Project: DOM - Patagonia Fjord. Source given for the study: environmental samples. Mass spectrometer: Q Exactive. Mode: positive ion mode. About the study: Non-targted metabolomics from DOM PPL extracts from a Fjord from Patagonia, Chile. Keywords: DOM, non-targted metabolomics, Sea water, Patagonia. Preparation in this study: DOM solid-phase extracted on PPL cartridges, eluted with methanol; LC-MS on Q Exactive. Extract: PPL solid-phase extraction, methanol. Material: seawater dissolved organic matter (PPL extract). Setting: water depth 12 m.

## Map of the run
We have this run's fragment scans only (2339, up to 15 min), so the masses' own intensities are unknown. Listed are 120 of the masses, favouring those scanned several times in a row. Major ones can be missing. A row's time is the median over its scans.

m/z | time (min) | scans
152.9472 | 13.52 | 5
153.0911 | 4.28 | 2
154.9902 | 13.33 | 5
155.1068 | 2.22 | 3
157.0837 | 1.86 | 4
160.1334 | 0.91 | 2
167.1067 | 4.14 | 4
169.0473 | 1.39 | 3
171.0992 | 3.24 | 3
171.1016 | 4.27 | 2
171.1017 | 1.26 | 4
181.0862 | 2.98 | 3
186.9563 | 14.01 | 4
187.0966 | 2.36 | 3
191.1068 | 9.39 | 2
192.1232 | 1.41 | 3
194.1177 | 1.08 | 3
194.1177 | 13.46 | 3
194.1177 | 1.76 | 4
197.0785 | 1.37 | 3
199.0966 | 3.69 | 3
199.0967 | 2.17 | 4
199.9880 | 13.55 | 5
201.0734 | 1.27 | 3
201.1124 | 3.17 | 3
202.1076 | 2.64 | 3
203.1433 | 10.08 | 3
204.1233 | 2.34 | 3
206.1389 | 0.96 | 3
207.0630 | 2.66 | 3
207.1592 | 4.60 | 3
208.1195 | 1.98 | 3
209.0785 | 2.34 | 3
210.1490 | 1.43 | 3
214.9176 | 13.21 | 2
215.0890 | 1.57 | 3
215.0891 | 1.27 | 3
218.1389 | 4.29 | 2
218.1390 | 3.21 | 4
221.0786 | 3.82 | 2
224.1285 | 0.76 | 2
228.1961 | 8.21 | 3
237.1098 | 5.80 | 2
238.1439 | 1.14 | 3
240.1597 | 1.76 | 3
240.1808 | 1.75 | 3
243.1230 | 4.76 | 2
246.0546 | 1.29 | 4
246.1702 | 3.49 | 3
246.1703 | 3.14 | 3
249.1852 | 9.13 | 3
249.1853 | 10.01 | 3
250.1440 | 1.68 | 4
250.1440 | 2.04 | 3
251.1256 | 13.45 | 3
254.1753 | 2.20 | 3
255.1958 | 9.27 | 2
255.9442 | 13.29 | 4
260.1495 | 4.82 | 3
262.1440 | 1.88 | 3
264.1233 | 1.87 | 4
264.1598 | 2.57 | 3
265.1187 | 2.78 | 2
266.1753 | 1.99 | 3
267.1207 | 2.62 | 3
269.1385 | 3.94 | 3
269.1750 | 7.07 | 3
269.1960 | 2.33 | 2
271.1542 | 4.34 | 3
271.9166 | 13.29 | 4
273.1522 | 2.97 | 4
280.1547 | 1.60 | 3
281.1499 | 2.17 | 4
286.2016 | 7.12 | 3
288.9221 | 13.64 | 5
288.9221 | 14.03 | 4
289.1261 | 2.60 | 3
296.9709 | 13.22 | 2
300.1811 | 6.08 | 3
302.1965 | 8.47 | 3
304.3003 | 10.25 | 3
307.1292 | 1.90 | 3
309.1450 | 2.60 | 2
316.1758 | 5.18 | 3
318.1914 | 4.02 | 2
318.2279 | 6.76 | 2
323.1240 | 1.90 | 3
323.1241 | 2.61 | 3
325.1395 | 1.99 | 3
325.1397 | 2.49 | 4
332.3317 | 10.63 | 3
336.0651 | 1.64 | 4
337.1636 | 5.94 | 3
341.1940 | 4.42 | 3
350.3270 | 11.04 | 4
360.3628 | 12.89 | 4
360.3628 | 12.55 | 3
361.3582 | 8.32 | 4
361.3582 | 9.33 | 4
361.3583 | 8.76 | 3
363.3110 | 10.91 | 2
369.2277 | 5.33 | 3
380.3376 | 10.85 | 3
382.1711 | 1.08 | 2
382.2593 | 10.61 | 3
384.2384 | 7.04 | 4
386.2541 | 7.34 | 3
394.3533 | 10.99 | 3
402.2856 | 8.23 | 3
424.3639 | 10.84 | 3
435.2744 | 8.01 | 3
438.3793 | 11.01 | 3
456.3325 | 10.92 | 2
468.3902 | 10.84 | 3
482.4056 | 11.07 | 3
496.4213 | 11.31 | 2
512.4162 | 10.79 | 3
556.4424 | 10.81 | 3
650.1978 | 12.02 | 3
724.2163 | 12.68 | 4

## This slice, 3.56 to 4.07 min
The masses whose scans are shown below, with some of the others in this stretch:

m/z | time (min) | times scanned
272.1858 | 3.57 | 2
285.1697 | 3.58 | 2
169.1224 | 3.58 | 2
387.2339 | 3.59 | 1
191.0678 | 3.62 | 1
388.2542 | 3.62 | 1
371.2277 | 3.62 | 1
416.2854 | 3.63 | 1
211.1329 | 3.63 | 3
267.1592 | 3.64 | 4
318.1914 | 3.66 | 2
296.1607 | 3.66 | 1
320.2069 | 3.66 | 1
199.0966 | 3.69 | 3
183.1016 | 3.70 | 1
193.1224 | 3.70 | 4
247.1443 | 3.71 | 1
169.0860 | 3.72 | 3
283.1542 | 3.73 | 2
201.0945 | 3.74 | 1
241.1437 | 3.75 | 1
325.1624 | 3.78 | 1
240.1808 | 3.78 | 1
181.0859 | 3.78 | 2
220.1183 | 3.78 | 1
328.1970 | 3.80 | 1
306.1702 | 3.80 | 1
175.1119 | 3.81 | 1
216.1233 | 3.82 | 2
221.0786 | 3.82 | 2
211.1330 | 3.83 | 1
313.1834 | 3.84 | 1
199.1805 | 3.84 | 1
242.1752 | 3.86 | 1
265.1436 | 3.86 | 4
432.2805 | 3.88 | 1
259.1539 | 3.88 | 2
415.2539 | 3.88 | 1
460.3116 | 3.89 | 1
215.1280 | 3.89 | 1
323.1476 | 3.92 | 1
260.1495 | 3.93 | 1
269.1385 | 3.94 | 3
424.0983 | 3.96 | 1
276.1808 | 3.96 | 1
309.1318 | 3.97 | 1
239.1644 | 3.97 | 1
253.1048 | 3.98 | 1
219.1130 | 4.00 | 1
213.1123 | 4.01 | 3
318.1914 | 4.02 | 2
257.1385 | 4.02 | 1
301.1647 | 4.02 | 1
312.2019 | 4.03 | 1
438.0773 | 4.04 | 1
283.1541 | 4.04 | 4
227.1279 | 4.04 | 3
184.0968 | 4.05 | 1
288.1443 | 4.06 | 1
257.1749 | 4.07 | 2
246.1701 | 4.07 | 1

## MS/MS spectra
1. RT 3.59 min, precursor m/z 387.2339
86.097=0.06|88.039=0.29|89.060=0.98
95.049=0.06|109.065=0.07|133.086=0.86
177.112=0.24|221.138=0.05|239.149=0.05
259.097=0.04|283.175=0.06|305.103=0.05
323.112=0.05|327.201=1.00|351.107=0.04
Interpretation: C15H35N2O9+; most likely C15H31NO9 as [M+NH4]+. No structure assigned.
Structure candidates for C15H31NO9 [M+NH4]+, most likely first:
- NC(=O)OCCOCCOCCOCCOCCOCCOCCO (in silico): 0.20
- other: 0.80

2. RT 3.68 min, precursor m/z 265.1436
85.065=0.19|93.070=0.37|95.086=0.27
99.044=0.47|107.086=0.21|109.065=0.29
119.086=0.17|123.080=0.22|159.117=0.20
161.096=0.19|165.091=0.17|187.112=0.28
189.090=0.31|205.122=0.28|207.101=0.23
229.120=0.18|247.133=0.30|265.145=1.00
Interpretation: Fragments: 99.044 C5H7O2+, 93.070 C7H9+. The ion is C15H21O4+.

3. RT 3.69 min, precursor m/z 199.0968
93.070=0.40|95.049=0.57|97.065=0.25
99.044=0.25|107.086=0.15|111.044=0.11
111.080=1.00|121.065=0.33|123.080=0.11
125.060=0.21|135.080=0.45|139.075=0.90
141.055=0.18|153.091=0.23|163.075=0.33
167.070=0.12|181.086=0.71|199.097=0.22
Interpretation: Assigned product ions: 181.086 C10H13O3+, 139.075 C8H11O2+, 111.080 C7H11O+. C10H15O4+; most likely C10H14O4 as [M+H]+. No structure assigned.

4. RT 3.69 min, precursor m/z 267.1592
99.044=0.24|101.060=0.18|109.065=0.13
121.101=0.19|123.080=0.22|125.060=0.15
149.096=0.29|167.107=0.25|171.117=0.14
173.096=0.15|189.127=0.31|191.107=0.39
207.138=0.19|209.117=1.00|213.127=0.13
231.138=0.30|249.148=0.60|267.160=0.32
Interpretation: Assigned product ions: 249.148 C15H21O3+, 209.117 C12H17O3+, 191.107 C12H15O2+, 189.127 C13H17O+. The ion is C15H23O4+.

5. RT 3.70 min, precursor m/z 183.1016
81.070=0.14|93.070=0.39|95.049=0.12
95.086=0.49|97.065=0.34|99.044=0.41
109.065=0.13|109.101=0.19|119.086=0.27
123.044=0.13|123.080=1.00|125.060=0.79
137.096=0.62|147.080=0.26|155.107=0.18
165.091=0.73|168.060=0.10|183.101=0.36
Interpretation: Assigned ions: 165.091 C10H13O2+, 137.096 C9H13O+, 125.060 C7H9O2+. The ion is C10H15O3+.

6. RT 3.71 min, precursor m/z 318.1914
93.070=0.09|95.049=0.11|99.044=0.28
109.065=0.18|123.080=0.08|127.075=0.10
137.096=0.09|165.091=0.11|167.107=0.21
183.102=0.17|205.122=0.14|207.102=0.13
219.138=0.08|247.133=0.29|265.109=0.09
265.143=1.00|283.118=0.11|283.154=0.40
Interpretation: Fragments: 283.154 C15H23O5+, 265.143 C15H21O4+. C15H28NO6+; most likely C15H24O6 as [M+NH4]+. No structure assigned.

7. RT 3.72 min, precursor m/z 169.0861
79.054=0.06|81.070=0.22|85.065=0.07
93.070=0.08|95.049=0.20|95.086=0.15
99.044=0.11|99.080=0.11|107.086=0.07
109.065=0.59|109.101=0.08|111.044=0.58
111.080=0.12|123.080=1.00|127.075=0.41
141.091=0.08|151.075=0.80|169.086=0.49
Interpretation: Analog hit: 3,4-dihydroxyphenylglycol | OCC(O)c1ccc(O)c(O)c1 | [M+H-H2O]+ | delta +16.0313 | +CH4. (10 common, 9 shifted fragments) That gives C9H13O3+. Treat the relationship as a lead only.

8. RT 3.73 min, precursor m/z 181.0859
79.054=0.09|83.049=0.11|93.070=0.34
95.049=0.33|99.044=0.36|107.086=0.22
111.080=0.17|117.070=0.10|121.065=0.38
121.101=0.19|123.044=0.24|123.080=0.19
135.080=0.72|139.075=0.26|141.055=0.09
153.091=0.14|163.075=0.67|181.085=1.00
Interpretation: Fragment formulas: 163.075 C10H11O2+, 121.065 C8H9O+, 99.044 C5H7O2+. The ion is C10H13O3+. May be an in-source fragment.

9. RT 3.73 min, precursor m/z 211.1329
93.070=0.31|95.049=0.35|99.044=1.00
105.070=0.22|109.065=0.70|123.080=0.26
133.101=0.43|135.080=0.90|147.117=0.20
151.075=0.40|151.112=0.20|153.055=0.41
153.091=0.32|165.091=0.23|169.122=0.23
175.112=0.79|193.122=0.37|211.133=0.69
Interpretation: Fragment formulas: 175.112 C12H15O+, 99.044 C5H7O2+. The ion is C12H19O3+.

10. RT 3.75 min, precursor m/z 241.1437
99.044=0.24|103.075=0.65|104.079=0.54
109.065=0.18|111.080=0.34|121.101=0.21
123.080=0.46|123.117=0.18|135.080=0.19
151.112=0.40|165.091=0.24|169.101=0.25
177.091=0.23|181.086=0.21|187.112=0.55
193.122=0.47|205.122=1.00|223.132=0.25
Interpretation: Fragments: 205.122 C13H17O2+, 193.122 C12H17O2+, 187.112 C13H15O+, 103.075 C5H11O2+. C13H21O4+; most likely C13H20O4 as [M+H]+. No structure assigned.
Structure candidates for C13H20O4 [M+H]+, most likely first:
- CC(=O)C=CC1(O)C2(C)COC1(C)CC(O)C2: 0.41
- Aureonitol B, CCC=CC=C1COC2(CCC(CO)O2)C1O: 0.08
- CC1CCC2CCOC3OC4CCC1C23OO4: 0.05
- other: 0.46

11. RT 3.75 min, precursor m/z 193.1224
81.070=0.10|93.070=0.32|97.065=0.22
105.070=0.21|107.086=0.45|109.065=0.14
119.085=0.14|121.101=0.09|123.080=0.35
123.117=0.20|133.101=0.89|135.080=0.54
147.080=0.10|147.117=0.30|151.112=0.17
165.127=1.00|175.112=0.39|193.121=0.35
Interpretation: Assigned product ions: 175.112 C12H15O+, 165.127 C11H17O+, 107.086 C8H11+, 93.070 C7H9+. The ion is C12H17O2+.

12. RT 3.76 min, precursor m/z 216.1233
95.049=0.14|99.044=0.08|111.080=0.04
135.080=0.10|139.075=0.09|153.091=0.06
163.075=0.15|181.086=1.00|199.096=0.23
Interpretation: Assigned ions: 199.096 C10H15O4+, 181.086 C10H13O3+. The ion is C10H18NO4+.

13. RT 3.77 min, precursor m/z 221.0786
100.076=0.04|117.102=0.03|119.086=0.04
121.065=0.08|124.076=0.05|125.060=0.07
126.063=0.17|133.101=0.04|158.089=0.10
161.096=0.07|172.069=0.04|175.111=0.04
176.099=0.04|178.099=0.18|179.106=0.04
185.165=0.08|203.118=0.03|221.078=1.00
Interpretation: Fragments with one fitting formula: 125.060 C7H9O2+, 121.065 C8H9O+, 119.086 C9H11+, 117.102 C5H13N2O+, 100.076 C5H10NO+.

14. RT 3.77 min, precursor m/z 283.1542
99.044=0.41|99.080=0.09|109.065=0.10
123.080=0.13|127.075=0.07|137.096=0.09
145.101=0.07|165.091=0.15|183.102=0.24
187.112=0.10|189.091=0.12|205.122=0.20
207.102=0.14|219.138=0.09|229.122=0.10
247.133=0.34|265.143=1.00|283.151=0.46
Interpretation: Assigned ions: 265.143 C15H21O4+, 99.044 C5H7O2+. The ion is C15H23O5+.

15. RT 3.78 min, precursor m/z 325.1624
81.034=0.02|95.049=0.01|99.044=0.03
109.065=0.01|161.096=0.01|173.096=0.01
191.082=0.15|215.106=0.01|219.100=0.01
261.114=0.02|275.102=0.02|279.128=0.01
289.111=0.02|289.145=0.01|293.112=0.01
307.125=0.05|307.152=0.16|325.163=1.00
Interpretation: Peaks explained: 307.152 C15H24NaO5+, 99.044 C5H7O2+, 81.034 C5H5O+. Tentative composition C15H26NaO6+.

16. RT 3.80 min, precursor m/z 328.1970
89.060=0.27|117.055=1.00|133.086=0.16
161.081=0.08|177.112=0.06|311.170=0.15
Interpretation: Assigned ions: 311.170 C13H27O8+, 177.112 C8H17O4+, 161.081 C7H13O4+, 117.055 C5H9O3+, 89.060 C4H9O2+. Likely COC(=O)COCCOCCOCCOCCOCCO (C13H26O8, [M+NH4]+). Likely class: Carboxylic acids and derivatives.
Structure candidates for C13H26O8 [M+NH4]+, most likely first:
- COC(=O)COCCOCCOCCOCCOCCO: 0.73
- other: 0.27

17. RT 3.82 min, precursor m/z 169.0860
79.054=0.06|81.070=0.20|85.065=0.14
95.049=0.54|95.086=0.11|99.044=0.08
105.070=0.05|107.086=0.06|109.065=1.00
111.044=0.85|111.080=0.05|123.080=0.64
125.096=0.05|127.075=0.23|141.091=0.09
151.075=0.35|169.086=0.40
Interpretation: Peaks explained: 151.075 C9H11O2+, 127.075 C7H11O2+, 111.044 C6H7O2+, 109.065 C7H9O+, 95.049 C6H7O+, 81.070 C6H9+. The ion is C9H13O3+.

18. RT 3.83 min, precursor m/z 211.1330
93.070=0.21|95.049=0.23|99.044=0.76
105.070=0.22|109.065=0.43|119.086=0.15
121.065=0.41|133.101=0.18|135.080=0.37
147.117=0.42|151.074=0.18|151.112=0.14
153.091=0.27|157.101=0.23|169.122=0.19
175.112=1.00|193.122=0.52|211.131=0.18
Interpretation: Peaks explained: 193.122 C12H17O2+, 175.112 C12H15O+, 147.117 C11H15+, 121.065 C8H9O+, 109.065 C7H9O+, 99.044 C5H7O2+. The ion is C12H19O3+.

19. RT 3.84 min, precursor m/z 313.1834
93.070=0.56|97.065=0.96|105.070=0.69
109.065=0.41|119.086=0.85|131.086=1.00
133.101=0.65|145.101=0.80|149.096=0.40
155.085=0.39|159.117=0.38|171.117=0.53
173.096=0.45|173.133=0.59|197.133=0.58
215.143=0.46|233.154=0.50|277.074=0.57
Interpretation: Tentative composition C17H29O3S+. This spectrum alone may not be enough to confirm it.
Structure candidates for C17H28O3S [M+H]+, most likely first:
- 4-undecylbenzenesulfonic acid, CCCCCCCCCCCc1ccc(S(=O)(=O)O)cc1: 0.39
- other: 0.61

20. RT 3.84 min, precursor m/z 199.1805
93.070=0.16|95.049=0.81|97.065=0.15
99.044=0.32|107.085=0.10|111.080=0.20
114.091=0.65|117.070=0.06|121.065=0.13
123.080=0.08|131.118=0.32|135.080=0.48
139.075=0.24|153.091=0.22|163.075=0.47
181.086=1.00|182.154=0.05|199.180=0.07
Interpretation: Tentative composition C11H23N2O+. This spectrum alone may not be enough to confirm it. Much of the strong signal is not assigned to this ion.

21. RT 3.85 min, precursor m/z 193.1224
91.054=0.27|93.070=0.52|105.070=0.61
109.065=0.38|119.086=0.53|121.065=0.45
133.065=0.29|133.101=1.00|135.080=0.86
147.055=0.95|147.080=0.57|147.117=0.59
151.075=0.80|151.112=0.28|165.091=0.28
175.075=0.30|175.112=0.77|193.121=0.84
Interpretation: Neutral losses: H2O to 175.112, C3H6 to 151.075, CH2O2 to 147.117, C2H6O to 147.080. Fragments with one fitting formula: 151.075 C9H11O2+, 147.117 C11H15+, 119.086 C9H11+, 105.070 C8H9+, 93.070 C7H9+.

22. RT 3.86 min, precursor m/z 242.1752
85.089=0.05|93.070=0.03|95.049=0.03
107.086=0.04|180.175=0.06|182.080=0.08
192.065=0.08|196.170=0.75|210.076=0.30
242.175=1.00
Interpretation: Fragment formulas: 196.170 C12H22NO+, 180.175 C12H22N+, 107.086 C8H11+. C13H24NO3+; most likely C13H23NO3 as [M+H]+. No structure assigned.

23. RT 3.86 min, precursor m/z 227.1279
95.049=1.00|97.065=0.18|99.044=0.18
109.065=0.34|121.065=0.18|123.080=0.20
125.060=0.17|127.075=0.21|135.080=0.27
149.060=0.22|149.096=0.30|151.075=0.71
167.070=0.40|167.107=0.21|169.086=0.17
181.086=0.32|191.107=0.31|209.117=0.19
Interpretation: Assigned product ions: 167.070 C9H11O3+, 151.075 C9H11O2+, 109.065 C7H9O+, 95.049 C6H7O+. The ion is C12H19O4+.

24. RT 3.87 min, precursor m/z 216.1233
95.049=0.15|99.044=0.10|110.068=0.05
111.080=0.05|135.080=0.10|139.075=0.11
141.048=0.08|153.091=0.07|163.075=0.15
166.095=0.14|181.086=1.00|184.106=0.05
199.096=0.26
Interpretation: Assigned product ions: 199.096 C10H15O4+, 181.086 C10H13O3+, 163.075 C10H11O2+, 95.049 C6H7O+. C10H18NO4+; most likely C10H14O4 as [M+NH4]+. No structure assigned.
Structure candidates for C10H14O4 [M+NH4]+, most likely first:
- 1-(2-methyl-5-oxooxolan-2-yl)pentane-1,4-dione, CC(=O)CCC(=O)C1(C)CCC(=O)O1: 0.41
- 5-methyl-5-[(5-oxooxolan-2-yl)methyl]oxolan-2-one, CC1(CC2CCC(=O)O2)CCC(=O)O1: 0.15
- Cephalosporolide F, CC1CCC2(CC3OC(=O)CC3O2)O1: 0.05
- other: 0.39

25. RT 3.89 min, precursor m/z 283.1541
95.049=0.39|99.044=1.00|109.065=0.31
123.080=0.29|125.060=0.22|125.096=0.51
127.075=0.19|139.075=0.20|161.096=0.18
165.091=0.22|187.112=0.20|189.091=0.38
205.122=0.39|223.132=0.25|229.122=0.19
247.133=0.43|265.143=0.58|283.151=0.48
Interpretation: The ion is C15H23O5+.

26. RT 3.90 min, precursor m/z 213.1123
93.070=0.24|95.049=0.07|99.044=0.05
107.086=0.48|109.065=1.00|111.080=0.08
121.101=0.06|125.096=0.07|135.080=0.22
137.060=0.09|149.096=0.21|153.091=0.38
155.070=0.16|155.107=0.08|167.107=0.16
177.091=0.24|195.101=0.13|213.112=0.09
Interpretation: Fragment formulas: 109.065 C7H9O+, 107.086 C8H11+. C11H17O4+; most likely C11H16O4 as [M+H]+. No structure assigned.

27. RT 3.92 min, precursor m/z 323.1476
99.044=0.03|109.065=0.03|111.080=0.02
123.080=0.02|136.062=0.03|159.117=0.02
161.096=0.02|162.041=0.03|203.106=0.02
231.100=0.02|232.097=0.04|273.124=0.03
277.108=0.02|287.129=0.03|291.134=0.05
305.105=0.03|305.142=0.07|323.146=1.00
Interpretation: C15H24NaO6+; most likely C15H24O6 as [M+Na]+. No structure assigned. This ion alone may not settle the call.

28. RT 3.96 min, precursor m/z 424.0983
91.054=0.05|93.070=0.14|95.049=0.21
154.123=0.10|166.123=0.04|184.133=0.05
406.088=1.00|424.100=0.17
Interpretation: Ranked ion formulas (unconfirmed): C13H24NNaO11P+ 0.45. Neutral losses: H2O to 406.088. Fragments with one fitting formula: 154.123 C9H16NO+, 95.049 C6H7O+, 93.070 C7H9+, 91.054 C7H7+.

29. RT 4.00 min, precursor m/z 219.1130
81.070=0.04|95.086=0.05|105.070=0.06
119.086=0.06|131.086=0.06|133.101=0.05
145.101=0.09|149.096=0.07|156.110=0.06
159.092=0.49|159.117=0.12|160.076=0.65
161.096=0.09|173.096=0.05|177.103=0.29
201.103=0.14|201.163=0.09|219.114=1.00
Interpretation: Fragment formulas: 201.103 C12H13N2O+, 177.103 C10H13N2O+, 160.076 C10H10NO+, 159.092 C10H11N2+, 145.101 C11H13+, 119.086 C9H11+. [M+H]+ of C12H14N2O2; a weak lead is N-Acetylserotonin, CC(=O)NCCc1c[nH]c2ccc(O)cc12 or something close to it. Likely class: Indoles and derivatives.
Structure candidates for C12H14N2O2 [M+H]+, most likely first:
- N-Acetylserotonin, CC(=O)NCCc1c[nH]c2ccc(O)cc12: 0.09
- N-[2-(2-oxo-1,3-dihydroindol-3-yl)ethyl]acetamide, CC(=O)NCCC1C(=O)Nc2ccccc21: 0.09
- 1-acetyl-1,2,3,3a,8,8ahexahydropyrrolo[2,3-b]indol-3a-ol, CC(=O)N1CCC2(O)c3ccccc3NC12: 0.04
- other: 0.78

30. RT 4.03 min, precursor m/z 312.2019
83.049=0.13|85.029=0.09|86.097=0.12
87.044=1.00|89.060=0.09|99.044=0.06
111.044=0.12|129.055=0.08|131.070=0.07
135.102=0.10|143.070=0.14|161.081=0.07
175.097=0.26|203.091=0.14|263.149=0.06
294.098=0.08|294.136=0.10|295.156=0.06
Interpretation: Fragments: 143.070 C7H11O3+, 111.044 C6H7O2+, 87.044 C4H7O2+, 83.049 C5H7O+. C13H30NO7+; most likely C13H26O7 as [M+NH4]+. No structure assigned.

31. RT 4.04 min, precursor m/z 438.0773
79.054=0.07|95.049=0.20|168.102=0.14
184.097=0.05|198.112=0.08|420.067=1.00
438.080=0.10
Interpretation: Ranked ion formulas (unconfirmed): C14H22ClNNaO11+ 0.37; C20H21ClNO6S+ 0.21. Neutral losses: H2O to 420.067. Fragments with one fitting formula: 168.102 C9H14NO2+, 95.049 C6H7O+, 79.054 C6H7+.

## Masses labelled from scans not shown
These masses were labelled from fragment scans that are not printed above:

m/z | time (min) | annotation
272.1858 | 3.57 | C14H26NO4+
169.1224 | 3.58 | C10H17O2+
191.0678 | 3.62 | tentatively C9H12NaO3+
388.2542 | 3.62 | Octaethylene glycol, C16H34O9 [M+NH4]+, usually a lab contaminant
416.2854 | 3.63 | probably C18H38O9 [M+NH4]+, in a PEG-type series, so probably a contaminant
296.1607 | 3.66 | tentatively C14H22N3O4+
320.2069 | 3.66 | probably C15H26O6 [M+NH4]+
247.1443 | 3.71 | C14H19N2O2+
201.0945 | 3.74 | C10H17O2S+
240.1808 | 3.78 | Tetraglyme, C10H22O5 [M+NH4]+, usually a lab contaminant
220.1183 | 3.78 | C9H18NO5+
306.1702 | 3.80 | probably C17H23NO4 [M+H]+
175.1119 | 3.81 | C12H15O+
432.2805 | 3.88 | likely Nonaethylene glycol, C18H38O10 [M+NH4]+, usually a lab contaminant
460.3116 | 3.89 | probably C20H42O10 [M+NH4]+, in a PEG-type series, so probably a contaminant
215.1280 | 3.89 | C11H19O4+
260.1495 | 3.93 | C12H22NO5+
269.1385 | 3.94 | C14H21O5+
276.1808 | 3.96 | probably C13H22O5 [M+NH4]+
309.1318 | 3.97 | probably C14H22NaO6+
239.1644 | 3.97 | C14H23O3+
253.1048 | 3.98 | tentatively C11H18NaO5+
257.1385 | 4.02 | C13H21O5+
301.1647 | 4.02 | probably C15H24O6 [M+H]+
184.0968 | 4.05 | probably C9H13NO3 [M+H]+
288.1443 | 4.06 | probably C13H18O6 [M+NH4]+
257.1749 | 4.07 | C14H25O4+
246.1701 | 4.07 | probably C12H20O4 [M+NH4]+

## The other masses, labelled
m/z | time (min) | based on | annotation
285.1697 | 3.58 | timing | probably [M+H-H2O]+ of the molecule that gives 320.2069 (C15H26O6)
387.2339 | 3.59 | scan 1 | probably C15H31NO9 [M+NH4]+
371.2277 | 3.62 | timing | probably [M+H]+ of the molecule that gives 388.2542 (Octaethylene glycol), usually a lab contaminant
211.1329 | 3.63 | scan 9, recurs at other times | C12H19O3+ (perhaps background, or a peak's tail)
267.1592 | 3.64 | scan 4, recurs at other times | C15H23O4+ (perhaps background, or a peak's tail)
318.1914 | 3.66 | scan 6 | probably C15H24O6 [M+NH4]+
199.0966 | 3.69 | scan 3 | probably C10H14O4 [M+H]+
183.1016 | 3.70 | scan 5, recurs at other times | C10H15O3+ (perhaps background, or a peak's tail)
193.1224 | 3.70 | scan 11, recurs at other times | C12H17O2+ (perhaps background, or a peak's tail)
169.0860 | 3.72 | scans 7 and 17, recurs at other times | C9H13O3+ (perhaps background, or a peak's tail)
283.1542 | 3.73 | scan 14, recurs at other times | C15H23O5+ (perhaps background, or a peak's tail)
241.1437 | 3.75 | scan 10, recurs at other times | probably C13H20O4 [M+H]+ (perhaps background, or a peak's tail)
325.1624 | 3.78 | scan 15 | tentatively C15H26NaO6+
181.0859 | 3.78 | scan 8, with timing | probably [M+H-H2O]+ of the molecule that gives 216.1233 (C10H14O4)
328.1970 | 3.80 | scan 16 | likely COC(=O)COCCOCCOCCOCCOCCO, C13H26O8 [M+NH4]+, usually a lab contaminant
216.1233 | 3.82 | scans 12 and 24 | probably C10H14O4 [M+NH4]+
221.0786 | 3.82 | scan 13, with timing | probably [M+Na]+ of the molecule that gives 216.1233 (C10H14O4)
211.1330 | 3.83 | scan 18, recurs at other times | C12H19O3+ (perhaps background, or a peak's tail)
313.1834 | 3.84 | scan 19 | tentatively C17H29O3S+
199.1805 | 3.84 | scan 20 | tentatively C11H23N2O+ (the spectrum may be mixed)
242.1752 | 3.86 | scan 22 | probably C13H23NO3 [M+H]+
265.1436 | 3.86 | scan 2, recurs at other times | C15H21O4+ (perhaps background, or a peak's tail)
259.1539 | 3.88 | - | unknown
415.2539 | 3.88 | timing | probably [M+H]+ of the molecule that gives 432.2805 (likely Nonaethylene glycol), usually a lab contaminant
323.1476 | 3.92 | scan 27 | probably C15H24O6 [M+Na]+
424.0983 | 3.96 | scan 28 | unknown
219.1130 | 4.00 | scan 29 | tentatively N-Acetylserotonin or an isomer, C12H14N2O2 [M+H]+
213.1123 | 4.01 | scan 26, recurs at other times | probably C11H16O4 [M+H]+ (perhaps background, or a peak's tail)
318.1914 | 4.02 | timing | probably [M+NH4]+ of the molecule that gives 301.1647 (C15H24O6)
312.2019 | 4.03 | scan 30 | probably C13H26O7 [M+NH4]+
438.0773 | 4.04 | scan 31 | unknown
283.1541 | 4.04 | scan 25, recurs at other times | C15H23O5+ (perhaps background, or a peak's tail)
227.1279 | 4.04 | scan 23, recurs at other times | C12H19O4+ (perhaps background, or a peak's tail)

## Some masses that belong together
- At 3.62 min, 2 masses probably come from one molecule, Octaethylene glycol (C16H34O9), usually a lab contaminant: 388.2542 [M+NH4]+ and 371.2277 [M+H]+.
- At 3.66 min, 2 masses probably come from one molecule, C15H26O6: 320.2069 [M+NH4]+ and 285.1697 [M+H-H2O]+.
- At 3.82 min, 3 masses probably come from one molecule, C10H14O4: 216.1233 [M+NH4]+, 221.0786 [M+Na]+ and 181.0859 [M+H-H2O]+.
- At 3.88 min, 2 masses probably come from one molecule, likely Nonaethylene glycol (C18H38O10), usually a lab contaminant: 432.2805 [M+NH4]+ and 415.2539 [M+H]+.
- At 4.02 min, 2 masses probably come from one molecule, C15H24O6: 301.1647 [M+H]+ and 318.1914 [M+NH4]+.